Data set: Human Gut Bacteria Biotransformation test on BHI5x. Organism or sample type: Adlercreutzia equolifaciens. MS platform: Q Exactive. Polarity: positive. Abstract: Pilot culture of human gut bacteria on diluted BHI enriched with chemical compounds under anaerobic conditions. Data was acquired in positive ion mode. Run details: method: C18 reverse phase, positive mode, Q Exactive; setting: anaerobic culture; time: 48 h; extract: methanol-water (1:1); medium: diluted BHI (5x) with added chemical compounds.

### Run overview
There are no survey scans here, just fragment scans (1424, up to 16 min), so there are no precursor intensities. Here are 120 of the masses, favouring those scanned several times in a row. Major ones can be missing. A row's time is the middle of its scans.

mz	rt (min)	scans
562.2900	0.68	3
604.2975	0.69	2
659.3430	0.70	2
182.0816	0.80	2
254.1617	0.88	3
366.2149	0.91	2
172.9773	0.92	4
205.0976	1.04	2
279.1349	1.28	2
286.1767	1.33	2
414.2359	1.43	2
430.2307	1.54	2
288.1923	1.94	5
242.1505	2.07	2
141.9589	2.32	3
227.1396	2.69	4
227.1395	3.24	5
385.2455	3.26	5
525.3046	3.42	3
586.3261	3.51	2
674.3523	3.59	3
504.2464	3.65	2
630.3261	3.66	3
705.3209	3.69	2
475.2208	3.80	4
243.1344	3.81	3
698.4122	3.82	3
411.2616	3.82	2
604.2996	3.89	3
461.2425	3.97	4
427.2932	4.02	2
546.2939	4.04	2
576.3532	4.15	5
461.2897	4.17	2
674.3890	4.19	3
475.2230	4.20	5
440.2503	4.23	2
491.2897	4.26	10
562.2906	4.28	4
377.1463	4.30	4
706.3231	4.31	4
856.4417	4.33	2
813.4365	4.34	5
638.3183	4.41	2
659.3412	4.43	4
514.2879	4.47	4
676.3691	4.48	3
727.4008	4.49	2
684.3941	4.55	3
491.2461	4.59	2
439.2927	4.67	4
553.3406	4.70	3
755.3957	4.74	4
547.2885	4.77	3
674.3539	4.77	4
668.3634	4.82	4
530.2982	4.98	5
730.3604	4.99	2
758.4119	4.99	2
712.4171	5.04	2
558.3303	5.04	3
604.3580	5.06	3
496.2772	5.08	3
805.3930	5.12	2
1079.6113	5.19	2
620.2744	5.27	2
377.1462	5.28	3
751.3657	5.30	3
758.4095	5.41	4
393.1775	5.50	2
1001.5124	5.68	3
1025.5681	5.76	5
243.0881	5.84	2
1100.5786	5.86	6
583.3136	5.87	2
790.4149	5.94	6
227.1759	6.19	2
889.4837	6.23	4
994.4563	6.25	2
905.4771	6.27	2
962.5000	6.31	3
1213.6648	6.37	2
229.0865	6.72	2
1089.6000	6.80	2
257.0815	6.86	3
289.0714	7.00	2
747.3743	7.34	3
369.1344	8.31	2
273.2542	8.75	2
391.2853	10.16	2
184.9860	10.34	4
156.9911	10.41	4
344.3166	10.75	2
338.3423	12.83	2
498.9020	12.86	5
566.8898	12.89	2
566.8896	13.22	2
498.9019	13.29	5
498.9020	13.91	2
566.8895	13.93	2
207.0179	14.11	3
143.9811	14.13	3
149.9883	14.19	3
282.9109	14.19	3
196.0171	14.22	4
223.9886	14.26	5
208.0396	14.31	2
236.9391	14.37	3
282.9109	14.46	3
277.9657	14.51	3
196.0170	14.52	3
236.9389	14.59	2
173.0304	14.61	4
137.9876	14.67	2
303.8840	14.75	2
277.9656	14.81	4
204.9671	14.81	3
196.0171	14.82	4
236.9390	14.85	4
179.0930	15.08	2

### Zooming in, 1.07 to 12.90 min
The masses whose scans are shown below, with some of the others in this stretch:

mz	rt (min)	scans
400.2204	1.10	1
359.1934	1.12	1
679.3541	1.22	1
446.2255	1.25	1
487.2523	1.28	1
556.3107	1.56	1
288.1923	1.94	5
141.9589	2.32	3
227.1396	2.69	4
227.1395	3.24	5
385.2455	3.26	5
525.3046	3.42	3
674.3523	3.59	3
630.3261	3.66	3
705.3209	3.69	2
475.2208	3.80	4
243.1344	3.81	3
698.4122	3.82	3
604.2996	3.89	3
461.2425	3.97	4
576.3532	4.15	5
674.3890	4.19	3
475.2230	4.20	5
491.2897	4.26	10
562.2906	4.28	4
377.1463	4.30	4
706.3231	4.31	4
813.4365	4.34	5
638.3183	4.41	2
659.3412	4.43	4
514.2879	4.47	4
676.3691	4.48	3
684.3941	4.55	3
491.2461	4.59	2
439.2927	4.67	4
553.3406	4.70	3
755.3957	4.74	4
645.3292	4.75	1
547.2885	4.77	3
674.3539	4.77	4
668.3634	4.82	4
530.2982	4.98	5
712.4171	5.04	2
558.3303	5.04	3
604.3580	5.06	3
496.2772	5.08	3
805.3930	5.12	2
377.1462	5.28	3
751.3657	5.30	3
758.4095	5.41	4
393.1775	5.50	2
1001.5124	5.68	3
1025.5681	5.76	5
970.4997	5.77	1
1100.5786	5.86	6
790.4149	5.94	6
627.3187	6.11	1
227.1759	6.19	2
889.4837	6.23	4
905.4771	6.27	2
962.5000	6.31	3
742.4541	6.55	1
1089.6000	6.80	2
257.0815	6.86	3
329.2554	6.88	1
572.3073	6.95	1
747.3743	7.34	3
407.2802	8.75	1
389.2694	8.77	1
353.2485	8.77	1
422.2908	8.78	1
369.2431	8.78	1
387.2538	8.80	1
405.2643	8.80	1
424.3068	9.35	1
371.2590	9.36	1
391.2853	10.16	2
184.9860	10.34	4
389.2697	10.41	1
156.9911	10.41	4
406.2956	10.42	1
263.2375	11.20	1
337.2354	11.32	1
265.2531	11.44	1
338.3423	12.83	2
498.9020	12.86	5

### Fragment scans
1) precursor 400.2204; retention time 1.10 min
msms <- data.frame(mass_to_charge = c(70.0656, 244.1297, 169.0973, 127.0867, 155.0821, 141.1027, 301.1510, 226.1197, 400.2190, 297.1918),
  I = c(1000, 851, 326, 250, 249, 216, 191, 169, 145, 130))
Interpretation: Ion C17H30N5O6+, likely [M+H]+ of C17H29N5O6; structure open. Estimated probability 0.95. Likely class: Polypeptides.
Annotated peaks: 70.0656 C4H8N+; 127.0867 C6H11N2O+; 141.1027 C7H13N2O+; 155.0821 C7H11N2O2+; 169.0973 C8H13N2O2+; 226.1197 C10H16N3O3+; 244.1297 C10H18N3O4+; 297.1918 C14H25N4O3+; 301.1510 C12H21N4O5+ (C5H9NO lost); 400.2190 precursor
Ranked candidates for C17H29N5O6 [M+H]+: CC(NC(=O)C1CCCN1C(=O)CNC(=O)C(N)C(C)C)C(=O)NCC(=O)O (in silico), p=0.20; none of these, p=0.80

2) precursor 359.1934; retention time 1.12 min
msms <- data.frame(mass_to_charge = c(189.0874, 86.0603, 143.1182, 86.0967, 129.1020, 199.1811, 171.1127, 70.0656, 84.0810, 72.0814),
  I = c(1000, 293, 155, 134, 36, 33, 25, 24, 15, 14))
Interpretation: Ion C15H27N4O6+, likely [M+H]+ of C15H26N4O6; structure open. Estimated probability 1.00. Likely class: Carboxylic acids and derivatives.
Annotated peaks: 86.0603 C4H8NO+; 86.0967 C5H12N+; 143.1182 C7H15N2O+; 189.0874 C7H13N2O4+
Ranked candidates for C15H26N4O6 [M+H]+: CC(C)CC(NC(=O)CN)C(=O)N1CC(O)CC1C(=O)NCC(=O)O (in silico), p=0.10; CCC(C)C(NC(=O)CN)C(=O)N1CC(O)CC1C(=O)NCC(=O)O (in silico), p=0.04; none of these, p=0.86

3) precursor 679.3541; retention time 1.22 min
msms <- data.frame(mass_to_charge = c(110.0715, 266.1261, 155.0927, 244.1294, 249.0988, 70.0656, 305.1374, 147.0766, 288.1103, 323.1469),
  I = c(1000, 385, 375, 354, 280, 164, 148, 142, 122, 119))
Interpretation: Ion C29H47N10O9+, likely [M+H]+ of C29H46N10O9; structure open. Estimated probability 0.98. Likely class: Polypeptides.
Annotated peaks: 70.0656 C4H8N+; 110.0715 C5H8N3+; 147.0766 C5H11N2O3+; 155.0927 C6H11N4O+; 244.1294 C10H18N3O4+; 249.0988 C11H13N4O3+; 266.1261 C11H16N5O3+; 288.1103 C13H14N5O3+; 305.1374 C15H19N3O4+•; 323.1469 C13H19N6O4+

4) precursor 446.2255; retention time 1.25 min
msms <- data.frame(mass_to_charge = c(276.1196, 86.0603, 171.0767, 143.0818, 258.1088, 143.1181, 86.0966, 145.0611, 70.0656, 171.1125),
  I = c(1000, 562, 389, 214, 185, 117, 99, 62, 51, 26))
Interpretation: Ion C18H32N5O8+, likely [M+H]+ of C18H31N5O8; structure open. Estimated probability 0.99.
Annotated peaks: 70.0656 C4H8N+; 86.0603 C4H8NO+; 86.0966 C5H12N+; 143.0818 C6H11N2O2+; 143.1181 C7H15N2O+; 145.0611 C5H9N2O3+; 171.0767 C7H11N2O3+; 258.1088 C10H16N3O5+; 276.1196 C10H18N3O6+
Ranked candidates for C18H31N5O8 [M+H]+: CC(C)CC(NC(=O)CN)C(=O)N1CC(O)CC1C(=O)NCC(=O)NC(CO)C(=O)O (in silico), p=0.07; CCC(C)C(NC(=O)CN)C(=O)N1CC(O)CC1C(=O)NCC(=O)NC(CO)C(=O)O (in silico), p=0.04; none of these, p=0.89

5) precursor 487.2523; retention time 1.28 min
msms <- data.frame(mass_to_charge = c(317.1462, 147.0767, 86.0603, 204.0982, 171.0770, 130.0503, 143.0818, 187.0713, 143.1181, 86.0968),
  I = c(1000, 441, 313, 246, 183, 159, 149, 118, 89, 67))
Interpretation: The ion is C20H35N6O8+. This ion alone may not settle the call. Estimated probability 0.94.
Annotated peaks: 86.0603 C4H8NO+; 86.0968 C5H12N+; 130.0503 C5H8NO3+; 143.0818 C6H11N2O2+; 143.1181 C7H15N2O+; 147.0767 C5H11N2O3+; 171.0770 C7H11N2O3+; 187.0713 C7H11N2O4+; 204.0982 C7H14N3O4+; 317.1462 C12H21N4O6+

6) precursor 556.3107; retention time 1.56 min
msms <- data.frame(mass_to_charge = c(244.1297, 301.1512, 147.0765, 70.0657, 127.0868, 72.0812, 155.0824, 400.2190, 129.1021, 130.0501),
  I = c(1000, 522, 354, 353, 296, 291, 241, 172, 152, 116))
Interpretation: Ion C24H42N7O8+, likely [M+H]+ of C24H41N7O8; structure open. Estimated probability 0.94.
Annotated peaks: 70.0657 C4H8N+; 72.0812 C4H10N+; 127.0868 C6H11N2O+; 129.1021 C6H13N2O+; 130.0501 C5H8NO3+; 147.0765 C5H11N2O3+; 155.0824 C7H11N2O2+; 244.1297 C10H18N3O4+; 301.1512 C12H21N4O5+; 400.2190 C17H30N5O6+

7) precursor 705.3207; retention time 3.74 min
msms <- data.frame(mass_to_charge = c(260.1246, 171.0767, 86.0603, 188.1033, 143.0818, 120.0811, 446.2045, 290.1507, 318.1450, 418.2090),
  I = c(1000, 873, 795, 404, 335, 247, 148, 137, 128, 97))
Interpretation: Ion C31H45N8O11+, likely [M+H]+ of C31H44N8O11; structure open. Estimated probability 0.92.
Annotated peaks: 86.0603 C4H8NO+; 120.0811 C8H10N+; 143.0818 C6H11N2O2+; 171.0767 C7H11N2O3+; 188.1033 C7H14N3O3+; 260.1246 C10H18N3O5+; 290.1507 C15H20N3O3+; 318.1450 C16H20N3O4+; 446.2045 C21H28N5O6+

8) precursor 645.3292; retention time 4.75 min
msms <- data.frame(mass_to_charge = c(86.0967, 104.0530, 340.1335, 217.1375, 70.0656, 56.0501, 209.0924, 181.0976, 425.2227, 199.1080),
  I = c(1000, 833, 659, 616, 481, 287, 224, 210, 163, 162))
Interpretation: Ion C28H49N6O9S+, likely [M+H]+ of C28H48N6O9S; structure open. Estimated probability 0.93. Likely class: Polypeptides.
Annotated peaks: 56.0501 C3H6N+; 70.0656 C4H8N+; 86.0967 C5H12N+; 104.0530 C4H10NS+; 181.0976 C9H13N2O2+; 199.1080 C9H15N2O3+; 209.0924 C10H13N2O3+; 217.1375 C10H21N2OS+; 425.2227 C20H33N4O4S+

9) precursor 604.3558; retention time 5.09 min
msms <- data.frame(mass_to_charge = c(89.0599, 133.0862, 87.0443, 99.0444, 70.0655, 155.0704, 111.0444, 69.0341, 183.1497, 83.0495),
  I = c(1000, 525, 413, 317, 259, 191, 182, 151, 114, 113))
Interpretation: The ion is C26H54NO14+. Estimated probability 0.97.
Annotated peaks: 69.0341 C4H5O+; 83.0495 C5H7O+; 87.0443 C4H7O2+; 89.0599 C4H9O2+; 99.0444 C5H7O2+; 111.0444 C6H7O2+; 133.0862 C6H13O3+; 155.0704 C8H11O3+

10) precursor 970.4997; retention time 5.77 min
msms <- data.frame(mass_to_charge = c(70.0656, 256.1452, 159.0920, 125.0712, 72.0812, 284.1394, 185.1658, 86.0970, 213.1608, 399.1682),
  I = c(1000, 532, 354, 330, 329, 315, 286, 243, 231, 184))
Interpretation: Ion C45H68N11O13+, likely [M+H]+ of C45H67N11O13; structure open. Estimated probability 0.93.
Annotated peaks: 70.0656 C4H8N+; 72.0812 C4H10N+; 86.0970 C5H12N+; 125.0712 C6H9N2O+; 159.0920 C10H11N2+; 185.1658 C10H21N2O+; 213.1608 C11H21N2O2+; 256.1452 C15H18N3O+; 284.1394 C16H18N3O2+; 399.1682 C21H19N8O+

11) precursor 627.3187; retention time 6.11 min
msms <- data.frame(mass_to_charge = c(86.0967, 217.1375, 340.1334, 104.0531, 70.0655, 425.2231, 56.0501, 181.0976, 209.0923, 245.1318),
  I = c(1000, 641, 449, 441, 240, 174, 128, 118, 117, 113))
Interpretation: Ion C28H47N6O8S+, likely [M+H]+ of C28H46N6O8S; structure open. Estimated probability 0.98.
Annotated peaks: 56.0501 C3H6N+; 70.0655 C4H8N+; 86.0967 C5H12N+; 104.0531 C4H10NS+; 181.0976 C9H13N2O2+; 209.0923 C10H13N2O3+; 217.1375 C10H21N2OS+; 245.1318 C11H21N2O2S+; 425.2231 C20H33N4O4S+
Ranked candidates for C28H46N6O8S [M+H]+: CCC(C)C(NC(=O)C(CCSC)NC(=O)C1CCCN1C(=O)C1CCC(=O)N1)C(=O)NCC(=O)NC(C(=O)O)C(C)C (in silico), p=0.18; none of these, p=0.82

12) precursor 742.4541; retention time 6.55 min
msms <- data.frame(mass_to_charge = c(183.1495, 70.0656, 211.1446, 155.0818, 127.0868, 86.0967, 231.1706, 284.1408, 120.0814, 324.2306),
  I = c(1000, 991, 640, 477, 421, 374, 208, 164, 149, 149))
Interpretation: Ion C38H60N7O8+, likely [M+H]+ of C38H59N7O8; structure open. Estimated probability 0.99. Likely class: Polypeptides.
Annotated peaks: 70.0656 C4H8N+; 86.0967 C5H12N+; 120.0814 C8H10N+; 127.0868 C6H11N2O+; 155.0818 C7H11N2O2+; 183.1495 C10H19N2O+; 211.1446 C11H19N2O2+; 231.1706 C11H23N2O3+; 284.1408 C16H18N3O2+
Ranked candidates for C38H59N7O8 [M+H]+: CCC(C)C(NC(=O)C(NC(=O)C1CCCN1C(=O)C(Cc1ccccc1)NC(=O)C1CCCN1C(=O)CN)C(C)CC)C(=O)NC(C(=O)O)C(C)C, p=0.48; CCC(C)C(NC(=O)C1CCCN1C(=O)C(Cc1ccccc1)NC(=O)C1CCCN1C(=O)CN)C(=O)NC(CC(C)C)C(=O)NC(C(=O)O)C(C)C, p=0.12; none of these, p=0.40

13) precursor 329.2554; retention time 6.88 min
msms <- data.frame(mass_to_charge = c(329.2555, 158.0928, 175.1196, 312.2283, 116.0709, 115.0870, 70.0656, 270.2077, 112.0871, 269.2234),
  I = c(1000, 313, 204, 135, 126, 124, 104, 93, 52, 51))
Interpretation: Formula C16H32N4O3, ion [M+H]+. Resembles C10:0 N-Acyl Arginine (CCCCCCCCCC(=O)NC(CCCN=C(N)N)C(=O)O) but not peak for peak; possibly an isomer.
Annotated peaks: 70.0656 C4H8N+; 112.0871 C5H10N3+; 115.0870 C5H11N2O+; 116.0709 C5H10NO2+; 158.0928 C6H12N3O2+; 175.1196 C6H15N4O2+; 269.2234 C15H29N2O2+ (CH4N2O lost); 270.2077 C15H28NO3+ (CH5N3 lost); 312.2283 C16H30N3O3+ (NH3 lost); 329.2555 precursor

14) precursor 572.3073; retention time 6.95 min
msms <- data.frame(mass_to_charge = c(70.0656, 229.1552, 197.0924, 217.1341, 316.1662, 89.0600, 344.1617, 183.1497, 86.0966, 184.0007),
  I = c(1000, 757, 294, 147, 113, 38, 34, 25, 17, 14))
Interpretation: Ion C29H42N5O7+, likely [M+H]+ of C29H41N5O7; structure open. Estimated probability 0.94.
Annotated peaks: 70.0656 C4H8N+; 197.0924 C9H13N2O3+; 217.1341 C13H17N2O+; 229.1552 C11H21N2O3+; 316.1662 C17H22N3O3+

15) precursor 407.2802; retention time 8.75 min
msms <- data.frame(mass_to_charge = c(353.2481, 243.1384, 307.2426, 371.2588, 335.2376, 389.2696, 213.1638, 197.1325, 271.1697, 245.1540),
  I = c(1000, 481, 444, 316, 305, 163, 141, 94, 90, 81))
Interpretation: C24H38O5, seen as [M+H]+. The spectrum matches 3-alpha-7-beta-12-keto, CC(CCC(=O)O)C1CCC2C3C(O)CC4CC(O)CCC4(C)C3CC(=O)C12C (MSI level 2).
Annotated peaks: 197.1325 C15H17+; 213.1638 C16H21+; 245.1540 C16H21O2+; 307.2426 C23H31+; 335.2376 C24H31O+; 353.2481 C24H33O2+ (3 H2O lost); 371.2588 C24H35O3+ (2 H2O lost); 389.2696 C24H37O4+ (H2O lost)

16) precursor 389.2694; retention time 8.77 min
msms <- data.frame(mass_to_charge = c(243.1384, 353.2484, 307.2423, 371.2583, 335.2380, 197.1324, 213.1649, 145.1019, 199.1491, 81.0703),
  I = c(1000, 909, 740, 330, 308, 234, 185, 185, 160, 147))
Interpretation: Appears at about the same time as scan 15, and together they fit one molecule, C24H38O5, as [M+H]+ there and [M+H-H2O]+ here. That would make the ion C24H37O4+.
Annotated peaks: 81.0703 C6H9+; 145.1019 C11H13+; 197.1324 C15H17+; 199.1491 C15H19+; 213.1649 C16H21+; 243.1384 C16H19O2+; 307.2423 C23H31+; 335.2380 C24H31O+ (3 H2O lost); 353.2484 C24H33O2+ (2 H2O lost); 371.2583 C24H35O3+ (H2O lost)

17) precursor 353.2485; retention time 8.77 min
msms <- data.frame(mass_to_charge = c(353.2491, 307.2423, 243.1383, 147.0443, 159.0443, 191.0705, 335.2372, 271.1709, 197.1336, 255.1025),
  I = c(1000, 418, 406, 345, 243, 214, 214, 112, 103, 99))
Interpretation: Ion formula probably C24H33O2+. Estimated probability 0.89.
Annotated peaks: 147.0443 C9H7O2+; 159.0443 C10H7O2+; 197.1336 C15H17+; 243.1383 C16H19O2+; 307.2423 C23H31+ (CH2O2 lost); 335.2372 C24H31O+ (H2O lost); 353.2491 precursor

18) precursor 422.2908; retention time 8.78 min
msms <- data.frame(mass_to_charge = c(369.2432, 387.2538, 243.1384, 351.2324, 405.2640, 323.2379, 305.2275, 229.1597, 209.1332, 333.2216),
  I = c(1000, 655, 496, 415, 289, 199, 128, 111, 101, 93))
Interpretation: [M+NH4]+ of C24H36O5; a weak lead is 3a-7,12-diketo-cholanic-acid, CC(CCC(=O)O)C1CCC2C3C(=O)CC4CC(O)CCC4(C)C3CC(=O)C12C or something close to it. Estimated probability 0.69. Likely class: Steroids and steroid derivatives.
Annotated peaks: 209.1332 C16H17+; 229.1597 C16H21O+; 305.2275 C23H29+; 323.2379 C23H31O+; 333.2216 C24H29O+; 351.2324 C24H31O2+; 369.2432 C24H33O3+ (2 H2O + NH3 lost); 387.2538 C24H35O4+ (H2O + NH3 lost); 405.2640 C24H37O5+ (NH3 lost)
Ranked candidates for C24H36O5 [M+NH4]+: 3a-7,12-diketo-cholanic-acid, CC(CCC(=O)O)C1CCC2C3C(=O)CC4CC(O)CCC4(C)C3CC(=O)C12C, p=0.46; none of these, p=0.54

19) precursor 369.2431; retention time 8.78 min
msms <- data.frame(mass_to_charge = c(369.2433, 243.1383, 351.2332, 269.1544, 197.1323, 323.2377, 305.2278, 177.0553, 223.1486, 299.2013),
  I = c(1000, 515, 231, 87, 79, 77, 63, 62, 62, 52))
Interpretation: Comes out with scan 18, and together they fit one molecule, C24H36O5, as [M+NH4]+ there and [M+H-2H2O]+ here. That would make the ion C24H33O3+.
Annotated peaks: 177.0553 C10H9O3+; 197.1323 C15H17+; 223.1486 C17H19+; 243.1383 C16H19O2+; 269.1544 C18H21O2+; 299.2013 C20H27O2+ (C4H6O lost); 305.2278 C23H29+ (CH2O2 + H2O lost); 323.2377 C23H31O+ (CH2O2 lost); 351.2332 C24H31O2+ (H2O lost); 369.2433 precursor

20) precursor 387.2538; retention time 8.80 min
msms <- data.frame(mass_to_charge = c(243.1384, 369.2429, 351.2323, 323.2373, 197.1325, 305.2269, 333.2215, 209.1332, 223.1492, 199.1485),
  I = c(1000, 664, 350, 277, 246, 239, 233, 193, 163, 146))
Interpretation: Comes out with scan 18, and the two masses fit one molecule, C24H36O5, as [M+NH4]+ there and [M+H-H2O]+ here. The ion is then C24H35O4+.
Annotated peaks: 197.1325 C15H17+; 199.1485 C15H19+; 209.1332 C16H17+; 223.1492 C17H19+; 243.1384 C16H19O2+; 305.2269 C23H29+; 323.2373 C23H31O+ (CH2O2 + H2O lost); 333.2215 C24H29O+ (3 H2O lost); 351.2323 C24H31O2+ (2 H2O lost); 369.2429 C24H33O3+ (H2O lost)

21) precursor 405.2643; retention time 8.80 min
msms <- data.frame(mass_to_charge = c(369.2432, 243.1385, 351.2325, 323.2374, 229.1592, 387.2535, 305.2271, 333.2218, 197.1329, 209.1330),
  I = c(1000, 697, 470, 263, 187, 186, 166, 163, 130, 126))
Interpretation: Elutes with scan 18, and together they fit one molecule, C24H36O5, as [M+NH4]+ there and [M+H]+ here. That would make the ion C24H37O5+.
Annotated peaks: 197.1329 C15H17+; 209.1330 C16H17+; 229.1592 C16H21O+; 243.1385 C16H19O2+; 305.2271 C23H29+; 323.2374 C23H31O+; 333.2218 C24H29O+; 351.2325 C24H31O2+ (3 H2O lost); 369.2432 C24H33O3+ (2 H2O lost); 387.2535 C24H35O4+ (H2O lost)

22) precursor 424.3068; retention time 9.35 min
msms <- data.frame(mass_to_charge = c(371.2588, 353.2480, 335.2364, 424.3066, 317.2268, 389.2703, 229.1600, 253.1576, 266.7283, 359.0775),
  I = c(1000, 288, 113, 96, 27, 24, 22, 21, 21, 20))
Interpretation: [M+NH4]+ of C24H38O5; best candidate, uncertain: 3-Dehydrocholic acid, CC(CCC(=O)O)C1CCC2C3C(O)CC4CC(=O)CCC4(C)C3CC(O)C12C. Estimated probability 0.68. Likely class: Steroids and steroid derivatives.
Annotated peaks: 353.2480 C24H33O2+; 371.2588 C24H35O3+ (2 H2O + NH3 lost); 424.3066 precursor
Ranked candidates for C24H38O5 [M+NH4]+: 3-Dehydrocholic acid, CC(CCC(=O)O)C1CCC2C3C(O)CC4CC(=O)CCC4(C)C3CC(O)C12C, p=0.68; none of these, p=0.32

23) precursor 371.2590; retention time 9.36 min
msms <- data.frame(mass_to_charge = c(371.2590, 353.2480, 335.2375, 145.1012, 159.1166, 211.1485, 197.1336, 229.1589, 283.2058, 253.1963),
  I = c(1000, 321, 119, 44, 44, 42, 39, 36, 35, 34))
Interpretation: Elutes with scan 22, and together they fit one molecule, C24H38O5, as [M+NH4]+ there and [M+H-2H2O]+ here. That would make the ion C24H35O3+.
Annotated peaks: 145.1012 C11H13+; 159.1166 C12H15+; 197.1336 C15H17+; 211.1485 C16H19+; 229.1589 C16H21O+; 253.1963 C19H25+; 283.2058 C20H27O+ (C4H8O2 lost); 335.2375 C24H31O+ (2 H2O lost); 353.2480 C24H33O2+ (H2O lost); 371.2590 precursor

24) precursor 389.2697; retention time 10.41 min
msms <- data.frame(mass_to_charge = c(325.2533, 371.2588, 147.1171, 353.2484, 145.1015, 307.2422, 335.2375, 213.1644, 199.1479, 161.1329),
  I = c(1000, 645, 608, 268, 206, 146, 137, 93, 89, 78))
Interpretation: The ion is C24H37O4+. Estimated probability 1.00. Likely class: Steroids and steroid derivatives.
Annotated peaks: 145.1015 C11H13+; 147.1171 C11H15+; 161.1329 C12H17+; 199.1479 C15H19+; 213.1644 C16H21+; 307.2422 C23H31+; 325.2533 C23H33O+ (CH2O2 + H2O lost); 335.2375 C24H31O+ (3 H2O lost); 353.2484 C24H33O2+ (2 H2O lost); 371.2588 C24H35O3+ (H2O lost)

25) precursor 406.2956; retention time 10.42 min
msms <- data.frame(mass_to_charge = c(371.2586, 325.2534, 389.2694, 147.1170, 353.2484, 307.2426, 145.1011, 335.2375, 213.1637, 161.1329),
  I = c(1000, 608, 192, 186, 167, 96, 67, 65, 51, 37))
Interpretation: The ion is C24H40NO4+. Estimated probability 1.00. Likely class: Steroids and steroid derivatives.
Annotated peaks: 145.1011 C11H13+; 147.1170 C11H15+; 213.1637 C16H21+; 307.2426 C23H31+; 325.2534 C23H33O+; 335.2375 C24H31O+; 353.2484 C24H33O2+ (2 H2O + NH3 lost); 371.2586 C24H35O3+ (H2O + NH3 lost); 389.2694 C24H37O4+ (NH3 lost)

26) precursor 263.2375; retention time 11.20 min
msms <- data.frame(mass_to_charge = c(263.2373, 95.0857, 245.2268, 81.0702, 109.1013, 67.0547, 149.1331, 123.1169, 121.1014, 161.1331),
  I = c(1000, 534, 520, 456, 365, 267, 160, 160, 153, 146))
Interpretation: The ion is C18H31O+. Estimated probability 1.00. Likely class: Fatty Acyls.
Annotated peaks: 67.0547 C5H7+; 81.0702 C6H9+; 95.0857 C7H11+; 109.1013 C8H13+; 121.1014 C9H13+; 123.1169 C9H15+; 149.1331 C11H17+; 161.1331 C12H17+; 245.2268 C18H29+ (H2O lost); 263.2373 precursor

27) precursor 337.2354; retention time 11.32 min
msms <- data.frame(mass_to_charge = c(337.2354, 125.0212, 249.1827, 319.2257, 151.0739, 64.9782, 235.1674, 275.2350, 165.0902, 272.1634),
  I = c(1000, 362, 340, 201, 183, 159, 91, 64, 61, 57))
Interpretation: Ion C18H34NaO4+, likely [M+Na]+ of C18H34O4; structure open. Estimated probability 0.84.
Annotated peaks: 125.0212 C4H6NaO3+; 151.0739 C7H12NaO2+; 235.1674 C13H24NaO2+; 249.1827 C14H26NaO2+ (C4H8O2 lost); 275.2350 C17H32NaO+ (CH2O3 lost); 319.2257 C18H32NaO3+ (H2O lost); 337.2354 precursor

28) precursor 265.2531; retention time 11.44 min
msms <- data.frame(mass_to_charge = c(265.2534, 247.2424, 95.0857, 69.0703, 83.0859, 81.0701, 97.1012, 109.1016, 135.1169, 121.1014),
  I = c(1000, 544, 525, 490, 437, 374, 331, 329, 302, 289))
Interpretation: The ion is C18H33O+. Estimated probability 1.00. Likely class: Fatty Acyls.
Annotated peaks: 69.0703 C5H9+; 81.0701 C6H9+; 83.0859 C6H11+; 95.0857 C7H11+; 97.1012 C7H13+; 109.1016 C8H13+; 121.1014 C9H13+; 135.1169 C10H15+; 247.2424 C18H31+ (H2O lost); 265.2534 precursor

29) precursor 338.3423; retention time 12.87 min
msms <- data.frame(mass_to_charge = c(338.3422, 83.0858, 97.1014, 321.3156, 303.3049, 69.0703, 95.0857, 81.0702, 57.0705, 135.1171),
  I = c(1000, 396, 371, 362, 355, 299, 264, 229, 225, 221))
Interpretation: Ion C22H44NO+, likely [M+H]+ of C22H43NO; structure open. Estimated probability 0.97. Likely class: Fatty Acyls.
Annotated peaks: 57.0705 C4H9+; 69.0703 C5H9+; 81.0702 C6H9+; 83.0858 C6H11+; 95.0857 C7H11+; 97.1014 C7H13+; 135.1171 C10H15+; 303.3049 C22H39+ (H2O + NH3 lost); 321.3156 C22H41O+ (NH3 lost); 338.3422 precursor

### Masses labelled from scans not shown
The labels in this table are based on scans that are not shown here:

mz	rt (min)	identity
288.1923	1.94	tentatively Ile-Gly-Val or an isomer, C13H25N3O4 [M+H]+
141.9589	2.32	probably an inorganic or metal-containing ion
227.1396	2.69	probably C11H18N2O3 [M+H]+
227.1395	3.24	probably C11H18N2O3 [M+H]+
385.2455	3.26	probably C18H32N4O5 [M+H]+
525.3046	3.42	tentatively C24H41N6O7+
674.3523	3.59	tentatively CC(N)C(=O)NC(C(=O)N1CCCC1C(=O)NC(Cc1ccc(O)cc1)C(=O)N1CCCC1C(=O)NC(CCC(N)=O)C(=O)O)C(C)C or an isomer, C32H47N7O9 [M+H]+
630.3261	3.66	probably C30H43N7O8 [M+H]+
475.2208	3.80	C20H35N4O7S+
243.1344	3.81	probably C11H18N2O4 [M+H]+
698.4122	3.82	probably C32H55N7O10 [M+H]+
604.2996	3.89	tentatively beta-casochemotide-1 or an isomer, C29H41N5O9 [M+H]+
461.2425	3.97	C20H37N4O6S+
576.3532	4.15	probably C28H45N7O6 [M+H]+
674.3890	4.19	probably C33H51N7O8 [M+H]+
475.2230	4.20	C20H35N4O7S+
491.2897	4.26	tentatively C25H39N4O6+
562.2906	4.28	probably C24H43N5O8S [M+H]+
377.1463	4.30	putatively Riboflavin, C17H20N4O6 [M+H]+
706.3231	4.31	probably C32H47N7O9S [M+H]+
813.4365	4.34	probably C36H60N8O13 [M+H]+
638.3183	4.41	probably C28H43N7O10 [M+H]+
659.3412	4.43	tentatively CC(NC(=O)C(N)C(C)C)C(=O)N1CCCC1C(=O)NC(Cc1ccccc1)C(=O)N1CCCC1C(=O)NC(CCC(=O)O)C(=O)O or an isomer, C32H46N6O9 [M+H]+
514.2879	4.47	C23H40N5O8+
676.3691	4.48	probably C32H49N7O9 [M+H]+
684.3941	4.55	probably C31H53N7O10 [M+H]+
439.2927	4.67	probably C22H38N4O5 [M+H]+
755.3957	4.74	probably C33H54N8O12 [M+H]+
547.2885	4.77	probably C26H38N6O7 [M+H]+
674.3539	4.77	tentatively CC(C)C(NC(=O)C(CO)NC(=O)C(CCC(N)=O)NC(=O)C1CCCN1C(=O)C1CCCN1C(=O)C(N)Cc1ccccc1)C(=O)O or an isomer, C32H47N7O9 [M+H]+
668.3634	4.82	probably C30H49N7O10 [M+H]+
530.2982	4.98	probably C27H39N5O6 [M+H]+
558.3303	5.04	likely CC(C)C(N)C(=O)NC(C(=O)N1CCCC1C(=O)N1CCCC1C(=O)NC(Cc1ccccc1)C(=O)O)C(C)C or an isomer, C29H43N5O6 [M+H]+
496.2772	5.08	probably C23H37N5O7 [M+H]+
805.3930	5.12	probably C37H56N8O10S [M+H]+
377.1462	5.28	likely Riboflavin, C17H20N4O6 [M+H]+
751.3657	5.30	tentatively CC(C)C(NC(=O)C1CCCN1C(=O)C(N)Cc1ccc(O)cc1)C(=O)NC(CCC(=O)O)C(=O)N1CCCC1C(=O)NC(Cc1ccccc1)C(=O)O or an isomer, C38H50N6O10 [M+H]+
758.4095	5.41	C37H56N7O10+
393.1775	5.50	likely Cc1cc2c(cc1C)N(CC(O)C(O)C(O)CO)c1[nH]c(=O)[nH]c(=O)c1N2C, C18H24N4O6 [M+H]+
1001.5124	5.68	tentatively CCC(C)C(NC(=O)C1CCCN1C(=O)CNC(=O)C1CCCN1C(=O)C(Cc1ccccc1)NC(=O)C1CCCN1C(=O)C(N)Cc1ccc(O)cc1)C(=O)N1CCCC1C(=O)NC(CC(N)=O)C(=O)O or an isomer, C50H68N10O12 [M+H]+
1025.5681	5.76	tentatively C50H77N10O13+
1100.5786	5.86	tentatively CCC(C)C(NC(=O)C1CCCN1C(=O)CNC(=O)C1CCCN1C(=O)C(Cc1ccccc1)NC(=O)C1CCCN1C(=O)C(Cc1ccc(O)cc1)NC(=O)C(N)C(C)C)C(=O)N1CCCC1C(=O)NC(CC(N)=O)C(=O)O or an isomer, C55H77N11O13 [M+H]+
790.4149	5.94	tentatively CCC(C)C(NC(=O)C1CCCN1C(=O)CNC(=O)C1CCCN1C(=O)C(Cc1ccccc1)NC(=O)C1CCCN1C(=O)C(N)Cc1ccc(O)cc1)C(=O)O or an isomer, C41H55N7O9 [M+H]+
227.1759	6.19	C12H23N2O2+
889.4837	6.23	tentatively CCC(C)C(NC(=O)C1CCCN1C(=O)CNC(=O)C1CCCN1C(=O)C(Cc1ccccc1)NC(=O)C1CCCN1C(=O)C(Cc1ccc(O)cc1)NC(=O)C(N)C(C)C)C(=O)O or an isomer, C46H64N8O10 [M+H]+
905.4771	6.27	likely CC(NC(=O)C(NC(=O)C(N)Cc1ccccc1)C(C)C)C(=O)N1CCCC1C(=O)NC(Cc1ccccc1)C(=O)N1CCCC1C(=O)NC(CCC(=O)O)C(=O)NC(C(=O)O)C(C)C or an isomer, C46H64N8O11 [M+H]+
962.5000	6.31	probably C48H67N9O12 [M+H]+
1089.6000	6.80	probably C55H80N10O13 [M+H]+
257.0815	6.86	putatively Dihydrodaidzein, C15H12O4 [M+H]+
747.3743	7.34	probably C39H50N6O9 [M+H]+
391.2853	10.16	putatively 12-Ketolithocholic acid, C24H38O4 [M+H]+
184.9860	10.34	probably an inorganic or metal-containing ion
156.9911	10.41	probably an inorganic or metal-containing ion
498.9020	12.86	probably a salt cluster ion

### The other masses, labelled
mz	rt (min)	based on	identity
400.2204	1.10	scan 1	probably C17H29N5O6 [M+H]+
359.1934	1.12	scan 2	probably C15H26N4O6 [M+H]+
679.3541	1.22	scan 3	probably C29H46N10O9 [M+H]+
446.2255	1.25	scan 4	probably C18H31N5O8 [M+H]+
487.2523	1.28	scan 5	probably C20H35N6O8+
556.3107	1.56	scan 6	probably C24H41N7O8 [M+H]+
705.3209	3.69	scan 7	probably C31H44N8O11 [M+H]+
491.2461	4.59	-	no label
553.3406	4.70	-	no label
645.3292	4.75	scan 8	probably C28H48N6O9S [M+H]+
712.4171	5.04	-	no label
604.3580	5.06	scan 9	C26H54NO14+
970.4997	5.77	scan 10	probably C45H67N11O13 [M+H]+
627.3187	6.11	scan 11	probably C28H46N6O8S [M+H]+
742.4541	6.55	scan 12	probably C38H59N7O8 [M+H]+
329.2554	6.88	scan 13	tentatively C10:0 N-Acyl Arginine or an isomer, C16H32N4O3 [M+H]+
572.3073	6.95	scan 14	probably C29H41N5O7 [M+H]+
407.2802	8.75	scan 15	putatively 3-alpha-7-beta-12-keto, C24H38O5 [M+H]+
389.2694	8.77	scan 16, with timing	probably [M+H-H2O]+ of the molecule that gives 407.2802 (putatively 3-alpha-7-beta-12-keto)
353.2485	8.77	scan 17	tentatively C24H33O2+
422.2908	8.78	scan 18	tentatively 3a-7,12-diketo-cholanic-acid or an isomer, C24H36O5 [M+NH4]+
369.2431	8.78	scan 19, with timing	probably [M+H-2H2O]+ of the molecule that gives 422.2908 (tentatively 3a-7,12-diketo-cholanic-acid or an isomer)
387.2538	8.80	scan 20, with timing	probably [M+H-H2O]+ of the molecule that gives 422.2908 (tentatively 3a-7,12-diketo-cholanic-acid or an isomer)
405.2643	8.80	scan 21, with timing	probably [M+H]+ of the molecule that gives 422.2908 (tentatively 3a-7,12-diketo-cholanic-acid or an isomer)
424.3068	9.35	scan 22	tentatively 3-Dehydrocholic acid, C24H38O5 [M+NH4]+
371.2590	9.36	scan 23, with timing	probably [M+H-2H2O]+ of the molecule that gives 424.3068 (tentatively 3-Dehydrocholic acid)
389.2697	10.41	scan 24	C24H37O4+
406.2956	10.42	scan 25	C24H40NO4+
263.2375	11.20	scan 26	C18H31O+
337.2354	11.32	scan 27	probably C18H34O4 [M+Na]+
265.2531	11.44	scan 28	C18H33O+
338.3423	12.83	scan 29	probably C22H43NO [M+H]+

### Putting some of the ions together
- At 8.75 min, 2 masses probably come from one molecule, putatively 3-alpha-7-beta-12-keto (C24H38O5): 407.2802 [M+H]+ and 389.2694 [M+H-H2O]+.
- At 8.78 min, 4 masses probably come from one molecule, tentatively 3a-7,12-diketo-cholanic-acid or an isomer (C24H36O5): 422.2908 [M+NH4]+, 405.2643 [M+H]+, 387.2538 [M+H-H2O]+ and 369.2431 [M+H-2H2O]+.
- At 9.35 min, 2 masses probably come from one molecule, tentatively 3-Dehydrocholic acid (C24H38O5): 424.3068 [M+NH4]+ and 371.2590 [M+H-2H2O]+.